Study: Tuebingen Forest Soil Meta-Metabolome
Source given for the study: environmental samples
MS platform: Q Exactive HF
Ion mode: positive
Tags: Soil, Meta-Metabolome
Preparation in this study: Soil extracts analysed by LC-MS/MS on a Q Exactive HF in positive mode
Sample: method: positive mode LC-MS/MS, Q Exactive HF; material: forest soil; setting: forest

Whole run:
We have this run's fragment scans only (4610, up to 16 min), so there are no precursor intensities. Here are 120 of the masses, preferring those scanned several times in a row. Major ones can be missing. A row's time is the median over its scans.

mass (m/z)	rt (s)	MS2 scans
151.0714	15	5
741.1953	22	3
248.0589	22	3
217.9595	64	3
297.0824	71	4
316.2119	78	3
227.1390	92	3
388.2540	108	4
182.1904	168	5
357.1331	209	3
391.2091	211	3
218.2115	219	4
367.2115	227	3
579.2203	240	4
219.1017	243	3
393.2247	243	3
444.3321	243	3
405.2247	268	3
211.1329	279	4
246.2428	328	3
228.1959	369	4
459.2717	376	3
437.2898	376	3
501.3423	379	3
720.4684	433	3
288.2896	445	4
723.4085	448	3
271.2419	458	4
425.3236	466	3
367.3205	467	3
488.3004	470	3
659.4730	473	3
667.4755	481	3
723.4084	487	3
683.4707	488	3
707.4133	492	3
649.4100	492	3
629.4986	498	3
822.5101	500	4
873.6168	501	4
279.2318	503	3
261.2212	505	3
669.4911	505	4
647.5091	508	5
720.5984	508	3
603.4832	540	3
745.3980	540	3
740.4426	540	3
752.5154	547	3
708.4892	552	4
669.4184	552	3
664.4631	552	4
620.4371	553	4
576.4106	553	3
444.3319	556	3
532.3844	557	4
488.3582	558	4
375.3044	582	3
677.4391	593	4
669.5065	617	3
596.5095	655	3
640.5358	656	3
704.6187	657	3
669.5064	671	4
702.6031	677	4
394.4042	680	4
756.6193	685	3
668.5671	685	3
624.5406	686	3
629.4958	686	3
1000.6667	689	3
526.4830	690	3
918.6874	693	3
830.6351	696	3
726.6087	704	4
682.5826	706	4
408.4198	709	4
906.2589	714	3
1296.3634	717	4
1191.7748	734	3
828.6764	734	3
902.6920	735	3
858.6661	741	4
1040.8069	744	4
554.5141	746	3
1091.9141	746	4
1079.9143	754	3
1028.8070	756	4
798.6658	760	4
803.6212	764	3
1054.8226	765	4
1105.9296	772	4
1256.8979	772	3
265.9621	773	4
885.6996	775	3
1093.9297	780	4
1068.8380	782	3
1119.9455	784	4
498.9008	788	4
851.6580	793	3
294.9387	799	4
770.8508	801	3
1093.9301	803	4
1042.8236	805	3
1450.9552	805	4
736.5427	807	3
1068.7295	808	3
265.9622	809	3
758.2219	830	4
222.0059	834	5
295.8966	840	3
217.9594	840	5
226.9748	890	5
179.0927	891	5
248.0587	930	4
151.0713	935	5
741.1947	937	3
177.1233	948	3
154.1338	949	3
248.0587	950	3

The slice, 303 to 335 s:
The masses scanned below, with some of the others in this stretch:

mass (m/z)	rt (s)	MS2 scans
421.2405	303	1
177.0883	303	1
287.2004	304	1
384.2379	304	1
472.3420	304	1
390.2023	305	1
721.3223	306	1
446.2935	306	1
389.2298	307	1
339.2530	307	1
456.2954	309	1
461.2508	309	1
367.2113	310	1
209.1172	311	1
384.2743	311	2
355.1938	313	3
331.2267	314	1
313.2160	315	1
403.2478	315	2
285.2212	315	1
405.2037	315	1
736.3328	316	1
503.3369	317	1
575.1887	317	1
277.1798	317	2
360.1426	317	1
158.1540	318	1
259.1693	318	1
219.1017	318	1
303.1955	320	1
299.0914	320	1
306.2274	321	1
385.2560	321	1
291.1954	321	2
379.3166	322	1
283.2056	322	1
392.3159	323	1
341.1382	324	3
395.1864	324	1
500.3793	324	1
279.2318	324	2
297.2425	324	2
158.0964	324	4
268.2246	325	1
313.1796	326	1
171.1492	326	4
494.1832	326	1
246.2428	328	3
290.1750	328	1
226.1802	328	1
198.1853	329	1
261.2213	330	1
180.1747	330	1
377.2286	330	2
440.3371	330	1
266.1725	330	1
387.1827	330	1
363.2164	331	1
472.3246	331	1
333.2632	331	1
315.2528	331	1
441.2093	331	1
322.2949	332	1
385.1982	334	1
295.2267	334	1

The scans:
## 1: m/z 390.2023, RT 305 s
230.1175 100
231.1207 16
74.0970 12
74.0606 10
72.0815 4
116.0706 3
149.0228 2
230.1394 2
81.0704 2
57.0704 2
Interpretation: Ion C20H28N3O5+, likely [M+H]+ of C20H27N3O5; structure open.
Fragment ions:
74.0606 C3H8NO+
74.0970 C4H12N+
230.1175 C14H16NO2+ loss of C6H12N2O3

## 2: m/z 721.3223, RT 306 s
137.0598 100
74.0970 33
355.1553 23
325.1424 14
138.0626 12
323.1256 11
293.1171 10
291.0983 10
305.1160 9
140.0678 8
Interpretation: Fragments with one fitting formula: 137.0598 C8H9O2+, 74.0970 C4H12N+. No confident formula. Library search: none.

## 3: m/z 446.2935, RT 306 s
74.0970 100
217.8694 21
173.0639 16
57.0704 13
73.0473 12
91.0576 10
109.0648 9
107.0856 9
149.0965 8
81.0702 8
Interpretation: Tentative formulas, best first: C23H44NO5S+ 0.59. The first would be C23H43NO5S as [M+H]+. Assuming C23H44NO5S+: peaks explained: 173.0639 C8H13O2S+, 149.0965 C10H13O+, 109.0648 C7H9O+, 107.0856 C8H11+, 91.0576 C4H11S+, 81.0702 C6H9+, 74.0970 C4H12N+, 57.0704 C4H9+. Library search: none.

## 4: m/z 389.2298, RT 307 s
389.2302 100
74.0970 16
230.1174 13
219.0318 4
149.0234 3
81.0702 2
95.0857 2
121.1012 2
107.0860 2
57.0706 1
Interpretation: Composition C21H34NaO5+; not identified further. Another ion of the same compound would help confirm this.

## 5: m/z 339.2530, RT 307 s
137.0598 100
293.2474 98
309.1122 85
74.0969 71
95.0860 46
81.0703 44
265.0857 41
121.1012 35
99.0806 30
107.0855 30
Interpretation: Ion C20H35O4+, likely [M+H]+ of C20H34O4; structure open.
Fragment ions:
81.0703 C6H9+
95.0860 C7H11+
99.0806 C6H11O+
107.0855 C8H11+
137.0598 C8H9O2+
293.2474 C19H33O2+ loss of CH2O2

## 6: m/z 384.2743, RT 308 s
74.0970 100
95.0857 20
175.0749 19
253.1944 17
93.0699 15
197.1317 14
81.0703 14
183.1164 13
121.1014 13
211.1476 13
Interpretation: Composition C21H38NO5+; not identified further.
Fragment ions:
81.0703 C6H9+
93.0699 C7H9+
95.0857 C7H11+
175.0749 C11H11O2+
183.1164 C14H15+
211.1476 C16H19+

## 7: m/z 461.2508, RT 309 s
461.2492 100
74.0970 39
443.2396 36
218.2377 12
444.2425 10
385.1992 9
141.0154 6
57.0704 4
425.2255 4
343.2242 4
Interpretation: Ion formula probably C24H38NaO7+.

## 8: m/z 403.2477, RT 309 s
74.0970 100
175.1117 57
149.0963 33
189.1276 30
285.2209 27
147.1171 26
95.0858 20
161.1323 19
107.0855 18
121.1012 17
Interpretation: Composition C24H35O5+; not identified further. Likely class: Prenol lipids.
Fragment ions:
95.0858 C7H11+
107.0855 C8H11+
149.0963 C10H13O+
161.1323 C12H17+
175.1117 C12H15O+
189.1276 C13H17O+
285.2209 C20H29O+ loss of C4H6O4

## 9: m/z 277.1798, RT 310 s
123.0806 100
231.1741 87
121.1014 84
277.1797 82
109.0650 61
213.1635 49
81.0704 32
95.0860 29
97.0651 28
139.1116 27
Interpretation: Ion C17H25O3+, likely [M+H]+ of C17H24O3; structure open.
Ranked candidates for C17H24O3 [M+H]+:
13-Keto-8(14)-Podocarpen-18-oic acid, CC1(C(=O)O)CCCC2(C)C3CCC(=O)C=C3CCC12, p=0.35
other, p=0.65
Fragment ions:
81.0704 C6H9+ loss of C11H16O3
95.0860 C7H11+ loss of C10H14O3
97.0651 C6H9O+ loss of C11H16O2
109.0650 C7H9O+ loss of C10H16O2
123.0806 C8H11O+ loss of C9H14O2
139.1116 C9H15O+ loss of C8H10O2
213.1635 C16H21+ loss of CH2O2 + H2O
231.1741 C16H23O+ loss of CH2O2
277.1797 C17H25O3+ precursor

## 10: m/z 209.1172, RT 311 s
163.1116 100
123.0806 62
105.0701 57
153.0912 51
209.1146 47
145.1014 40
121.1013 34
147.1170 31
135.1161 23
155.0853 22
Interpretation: The ion is best explained as C12H17O3+.
Fragment ions:
105.0701 C8H9+ loss of C4H8O3
123.0806 C8H11O+ loss of C4H6O2
153.0912 C9H13O2+ loss of C3H4O
155.0853 C12H11+ loss of 3 H2O
163.1116 C11H15O+ loss of CH2O2

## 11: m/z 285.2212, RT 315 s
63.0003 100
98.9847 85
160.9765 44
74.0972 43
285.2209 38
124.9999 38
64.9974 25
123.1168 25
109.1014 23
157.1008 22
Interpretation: Composition C20H29O+; not identified further.
Fragment ions:
109.1014 C8H13+ loss of C12H16O
157.1008 C12H13+ loss of C8H16O
285.2209 C20H29O+ precursor

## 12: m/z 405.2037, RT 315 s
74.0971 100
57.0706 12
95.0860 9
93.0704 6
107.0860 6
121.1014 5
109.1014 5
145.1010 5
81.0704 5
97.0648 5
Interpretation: Composition C21H34KO5+; not identified further. Another ion of the same compound would help confirm this. Much of the strong signal is not assigned to this ion.

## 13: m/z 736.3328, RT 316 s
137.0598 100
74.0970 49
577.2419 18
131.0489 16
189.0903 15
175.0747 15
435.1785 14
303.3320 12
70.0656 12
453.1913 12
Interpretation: Fragments with one fitting formula: 137.0598 C8H9O2+, 131.0489 C9H7O+, 70.0656 C4H8N+. No confident formula. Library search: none.

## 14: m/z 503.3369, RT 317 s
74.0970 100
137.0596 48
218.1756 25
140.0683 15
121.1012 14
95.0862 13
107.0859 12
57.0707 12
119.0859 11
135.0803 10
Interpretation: Ion formula probably C30H47O6+. Much of the strong signal is not assigned to this ion.

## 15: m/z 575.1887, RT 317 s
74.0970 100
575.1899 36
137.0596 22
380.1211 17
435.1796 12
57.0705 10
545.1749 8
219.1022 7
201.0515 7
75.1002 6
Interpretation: No confident formula. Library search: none.

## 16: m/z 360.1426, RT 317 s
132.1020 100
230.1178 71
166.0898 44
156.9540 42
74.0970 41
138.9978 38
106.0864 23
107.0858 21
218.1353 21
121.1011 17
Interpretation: Fragments with one fitting formula: 132.1020 C6H14NO2+, 107.0858 C8H11+, 106.0864 C4H12NO2+. No confident formula. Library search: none.

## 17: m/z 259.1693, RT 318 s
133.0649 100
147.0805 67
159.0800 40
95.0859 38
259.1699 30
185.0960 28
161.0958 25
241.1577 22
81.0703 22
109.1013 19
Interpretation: Composition C17H23O2+; not identified further.
Fragment ions:
81.0703 C6H9+ loss of C11H14O2
95.0859 C7H11+ loss of C10H12O2
109.1013 C8H13+ loss of C9H10O2
133.0649 C9H9O+ loss of C8H14O
147.0805 C10H11O+ loss of C7H12O
159.0800 C11H11O+ loss of C6H12O
161.0958 C11H13O+ loss of C6H10O
185.0960 C13H13O+ loss of C4H10O
259.1699 C17H23O2+ precursor

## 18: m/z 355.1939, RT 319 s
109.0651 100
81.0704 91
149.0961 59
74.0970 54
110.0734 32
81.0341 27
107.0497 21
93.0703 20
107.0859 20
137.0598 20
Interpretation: Fragments with one fitting formula: 149.0961 C10H13O+, 137.0598 C8H9O2+, 109.0651 C7H9O+, 107.0859 C8H11+, 107.0497 C7H7O+, 93.0703 C7H9+, 81.0704 C6H9+, 74.0970 C4H12N+. No confident formula. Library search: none.

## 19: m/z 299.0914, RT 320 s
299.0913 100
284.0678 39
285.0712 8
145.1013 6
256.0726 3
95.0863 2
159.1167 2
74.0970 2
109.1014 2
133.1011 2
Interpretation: [M+H]+ of C17H14O5; a weak lead is Apigenin dimethyl ether, COc1ccc(-c2cc(=O)c3c(O)cc(OC)cc3o2)cc1 or something close to it.
Fragment ions:
284.0678 C16H12O5+•
299.0913 C17H15O5+ precursor

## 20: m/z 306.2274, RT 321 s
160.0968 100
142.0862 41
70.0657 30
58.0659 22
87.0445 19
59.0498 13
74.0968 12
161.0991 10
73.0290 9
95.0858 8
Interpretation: Ion formula probably C15H32NO5+.
Fragment ions:
58.0659 C3H8N+
59.0498 C3H7O+
70.0657 C4H8N+
73.0290 C3H5O2+
74.0968 C4H12N+
87.0445 C4H7O2+
95.0858 C7H11+
142.0862 C7H12NO2+
160.0968 C7H14NO3+ loss of C8H18O2

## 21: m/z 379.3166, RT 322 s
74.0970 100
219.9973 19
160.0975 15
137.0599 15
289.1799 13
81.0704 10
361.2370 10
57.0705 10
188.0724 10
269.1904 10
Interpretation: Fragments with one fitting formula: 137.0599 C8H9O2+, 81.0704 C6H9+, 74.0970 C4H12N+. Tentative formulas, best first: C19H43N2O5+ 0.24. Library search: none.

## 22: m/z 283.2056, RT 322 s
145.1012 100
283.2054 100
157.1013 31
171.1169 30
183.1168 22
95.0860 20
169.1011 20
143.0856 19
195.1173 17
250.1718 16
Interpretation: Composition C20H27O+; not identified further.
Fragment ions:
95.0860 C7H11+ loss of C13H16O
143.0856 C11H11+ loss of C9H16O
157.1013 C12H13+ loss of C8H14O
169.1011 C13H13+ loss of C7H14O
171.1169 C13H15+ loss of C7H12O
183.1168 C14H15+ loss of C6H12O
195.1173 C15H15+ loss of C5H12O
250.1718 C19H22+•
283.2054 C20H27O+ precursor

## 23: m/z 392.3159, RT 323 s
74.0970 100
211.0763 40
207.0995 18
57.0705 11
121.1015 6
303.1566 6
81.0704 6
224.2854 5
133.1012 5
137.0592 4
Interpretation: Ion formula probably C24H42NO3+.
Fragment ions:
57.0705 C4H9+
74.0970 C4H12N+
81.0704 C6H9+
137.0592 C8H9O2+

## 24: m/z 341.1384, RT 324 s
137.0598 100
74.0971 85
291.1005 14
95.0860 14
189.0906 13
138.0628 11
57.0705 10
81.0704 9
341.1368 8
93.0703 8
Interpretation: Composition C20H21O5+; not identified further.
Ranked candidates:
pinoresinol, COc1cc(C2OCC3C(c4ccc(O)c(OC)c4)OCC23)ccc1O as [M+H-H2O]+, p=0.23
COc1cc(C2OCC3C(c4ccc5c(c4)CO5)OCC23)ccc1O as [M+H]+, p=0.03
other, p=0.74
Fragment ions:
57.0705 C4H9+
81.0704 C6H9+
93.0703 C7H9+
95.0860 C7H11+
137.0598 C8H9O2+
189.0906 C12H13O2+ loss of C8H8O3
341.1368 C20H21O5+ precursor

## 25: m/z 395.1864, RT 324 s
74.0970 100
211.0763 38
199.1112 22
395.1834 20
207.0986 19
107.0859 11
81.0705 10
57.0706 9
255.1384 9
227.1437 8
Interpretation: Fragments with one fitting formula: 107.0859 C8H11+. No confident formula. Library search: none.

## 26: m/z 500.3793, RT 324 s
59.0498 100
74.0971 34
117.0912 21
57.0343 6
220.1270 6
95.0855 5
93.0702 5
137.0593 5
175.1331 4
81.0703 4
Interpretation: Composition C24H54NO9+; not identified further. Likely class: Organooxygen compounds.
Fragment ions:
57.0343 C3H5O+
59.0498 C3H7O+
81.0703 C6H9+
93.0702 C7H9+
95.0855 C7H11+
117.0912 C6H13O2+
137.0593 C8H9O2+
175.1331 C9H19O3+

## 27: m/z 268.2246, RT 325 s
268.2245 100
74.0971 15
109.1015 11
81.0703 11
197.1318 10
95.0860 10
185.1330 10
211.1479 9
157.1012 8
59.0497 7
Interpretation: Composition C14H31NNaO2+; not identified further. Another ion of the same compound would help confirm this.

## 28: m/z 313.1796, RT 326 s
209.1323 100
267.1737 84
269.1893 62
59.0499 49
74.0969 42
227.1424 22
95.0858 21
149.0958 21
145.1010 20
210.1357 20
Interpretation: Ion C20H25O3+, likely [M+H]+ of C20H24O3; structure open.
Fragment ions:
59.0499 C3H7O+
95.0858 C7H11+
149.0958 C10H13O+ loss of C10H12O2
209.1323 C16H17+ loss of C4H8O3
227.1424 C16H19O+ loss of C4H6O2
267.1737 C19H23O+ loss of CH2O2

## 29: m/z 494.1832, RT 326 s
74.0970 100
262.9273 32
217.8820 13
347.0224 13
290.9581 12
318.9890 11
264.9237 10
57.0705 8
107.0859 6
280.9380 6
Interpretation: Fragments with one fitting formula: 107.0859 C8H11+. No confident formula. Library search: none.

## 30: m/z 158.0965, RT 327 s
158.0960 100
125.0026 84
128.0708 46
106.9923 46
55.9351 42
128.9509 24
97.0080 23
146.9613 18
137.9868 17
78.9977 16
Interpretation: No confident formula. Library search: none.

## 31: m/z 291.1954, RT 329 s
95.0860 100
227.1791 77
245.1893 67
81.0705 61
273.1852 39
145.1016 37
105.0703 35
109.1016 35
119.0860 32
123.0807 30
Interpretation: Ion C18H27O3+, likely [M+H]+ of C18H26O3; structure open.
Fragment ions:
81.0705 C6H9+
95.0860 C7H11+ loss of C11H16O3
105.0703 C8H9+ loss of C10H18O3
109.1016 C8H13+ loss of C10H14O3
119.0860 C9H11+ loss of C9H16O3
123.0807 C8H11O+ loss of C10H16O2
227.1791 C17H23+ loss of CH2O2 + H2O
245.1893 C17H25O+ loss of CH2O2
273.1852 C18H25O2+ loss of H2O

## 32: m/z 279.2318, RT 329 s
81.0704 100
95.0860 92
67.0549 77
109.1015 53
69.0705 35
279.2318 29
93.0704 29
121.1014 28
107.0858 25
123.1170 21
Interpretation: Composition C18H31O2+; not identified further.
Fragment ions:
67.0549 C5H7+
69.0705 C5H9+
81.0704 C6H9+ loss of C12H22O2
93.0704 C7H9+ loss of C11H22O2
95.0860 C7H11+ loss of C11H20O2
107.0858 C8H11+ loss of C10H20O2
109.1015 C8H13+ loss of C10H18O2
279.2318 C18H31O2+ precursor

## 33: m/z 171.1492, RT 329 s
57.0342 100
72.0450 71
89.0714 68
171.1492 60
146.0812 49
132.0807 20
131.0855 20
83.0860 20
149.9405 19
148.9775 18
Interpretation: Ion C9H19N2O+, likely [M+H]+ of C9H18N2O; structure open.
Fragment ions:
57.0342 C3H5O+ loss of C6H14N2
72.0450 C3H6NO+ loss of C6H13N
83.0860 C6H11+ loss of C3H8N2O
89.0714 C3H9N2O+ loss of C6H10
171.1492 C9H19N2O+ precursor

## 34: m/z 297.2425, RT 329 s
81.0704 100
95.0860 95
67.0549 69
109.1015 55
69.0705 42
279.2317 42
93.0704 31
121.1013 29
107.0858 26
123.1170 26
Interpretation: Tentatively the lipid FA 18:1;O2 (C18H34O4, [M+H-H2O]+).
Fragment ions:
67.0549 C5H7+
69.0705 C5H9+
81.0704 C6H9+
93.0704 C7H9+
95.0860 C7H11+
107.0858 C8H11+ loss of C10H22O3
109.1015 C8H13+ loss of C10H20O3
279.2317 C18H31O2+ loss of H2O

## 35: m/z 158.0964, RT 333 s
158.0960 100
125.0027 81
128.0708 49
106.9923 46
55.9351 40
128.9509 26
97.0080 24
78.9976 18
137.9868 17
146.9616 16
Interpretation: No confident formula. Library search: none.

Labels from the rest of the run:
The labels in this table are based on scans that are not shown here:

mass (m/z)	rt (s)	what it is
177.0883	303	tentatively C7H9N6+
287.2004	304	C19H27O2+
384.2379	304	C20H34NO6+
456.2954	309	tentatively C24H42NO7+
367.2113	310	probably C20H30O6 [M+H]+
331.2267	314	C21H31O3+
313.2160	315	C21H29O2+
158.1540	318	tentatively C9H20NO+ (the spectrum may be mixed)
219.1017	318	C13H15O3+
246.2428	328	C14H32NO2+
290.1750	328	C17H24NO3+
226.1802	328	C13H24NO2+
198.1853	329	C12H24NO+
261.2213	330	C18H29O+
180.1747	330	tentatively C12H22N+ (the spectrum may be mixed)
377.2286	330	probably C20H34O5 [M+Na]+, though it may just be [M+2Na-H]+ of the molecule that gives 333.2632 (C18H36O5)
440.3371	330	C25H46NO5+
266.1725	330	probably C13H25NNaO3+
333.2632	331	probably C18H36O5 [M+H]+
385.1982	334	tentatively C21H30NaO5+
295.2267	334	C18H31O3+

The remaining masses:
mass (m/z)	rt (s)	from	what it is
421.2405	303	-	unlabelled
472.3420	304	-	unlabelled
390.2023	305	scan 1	probably C20H27N3O5 [M+H]+
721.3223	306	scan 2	unlabelled
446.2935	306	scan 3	unlabelled
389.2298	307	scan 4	probably C21H34NaO5+
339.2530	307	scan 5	probably C20H34O4 [M+H]+
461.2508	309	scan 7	tentatively C24H38NaO7+
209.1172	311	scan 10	C12H17O3+
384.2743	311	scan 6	C21H38NO5+
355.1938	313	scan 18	unlabelled
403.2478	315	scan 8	C24H35O5+
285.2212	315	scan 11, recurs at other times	C20H29O+ (perhaps background, or a peak's tail)
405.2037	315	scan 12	probably C21H34KO5+ (the spectrum may be mixed)
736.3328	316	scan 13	unlabelled
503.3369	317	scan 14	tentatively C30H47O6+ (the spectrum may be mixed)
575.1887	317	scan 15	unlabelled
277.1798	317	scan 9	probably C17H24O3 [M+H]+
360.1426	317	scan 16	unlabelled
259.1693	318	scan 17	C17H23O2+
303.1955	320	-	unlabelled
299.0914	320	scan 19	tentatively Apigenin dimethyl ether or an isomer, C17H14O5 [M+H]+
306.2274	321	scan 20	tentatively C15H32NO5+
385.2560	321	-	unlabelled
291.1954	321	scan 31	probably C18H26O3 [M+H]+
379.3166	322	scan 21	unlabelled
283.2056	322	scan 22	C20H27O+
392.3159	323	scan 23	tentatively C24H42NO3+
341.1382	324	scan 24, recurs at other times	C20H21O5+ (perhaps background, or a peak's tail)
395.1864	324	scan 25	unlabelled
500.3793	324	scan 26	C24H54NO9+
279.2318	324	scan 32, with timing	probably [M+H-2H2O]+ of the molecule that gives 297.2425 (tentatively FA 18:1;O2)
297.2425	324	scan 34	tentatively FA 18:1;O2, C18H34O4 [M+H-H2O]+
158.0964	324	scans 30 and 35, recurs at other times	unlabelled (perhaps background, or a peak's tail)
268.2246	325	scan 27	probably C14H31NNaO2+
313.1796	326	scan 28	probably C20H24O3 [M+H]+
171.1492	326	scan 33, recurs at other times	probably C9H18N2O [M+H]+ (perhaps background, or a peak's tail)
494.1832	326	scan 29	unlabelled
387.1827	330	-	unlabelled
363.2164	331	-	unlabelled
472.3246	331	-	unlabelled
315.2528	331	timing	probably [M+H-H2O]+ of the molecule that gives 333.2632 (C18H36O5)
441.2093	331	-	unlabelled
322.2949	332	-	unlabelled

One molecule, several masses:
- At 324 s, 2 masses probably come from one molecule, tentatively FA 18:1;O2 (C18H34O4): 297.2425 [M+H-H2O]+ and 279.2318 [M+H-2H2O]+.
- At 331 s, 2 masses probably come from one molecule, C18H36O5: 333.2632 [M+H]+ and 315.2528 [M+H-H2O]+.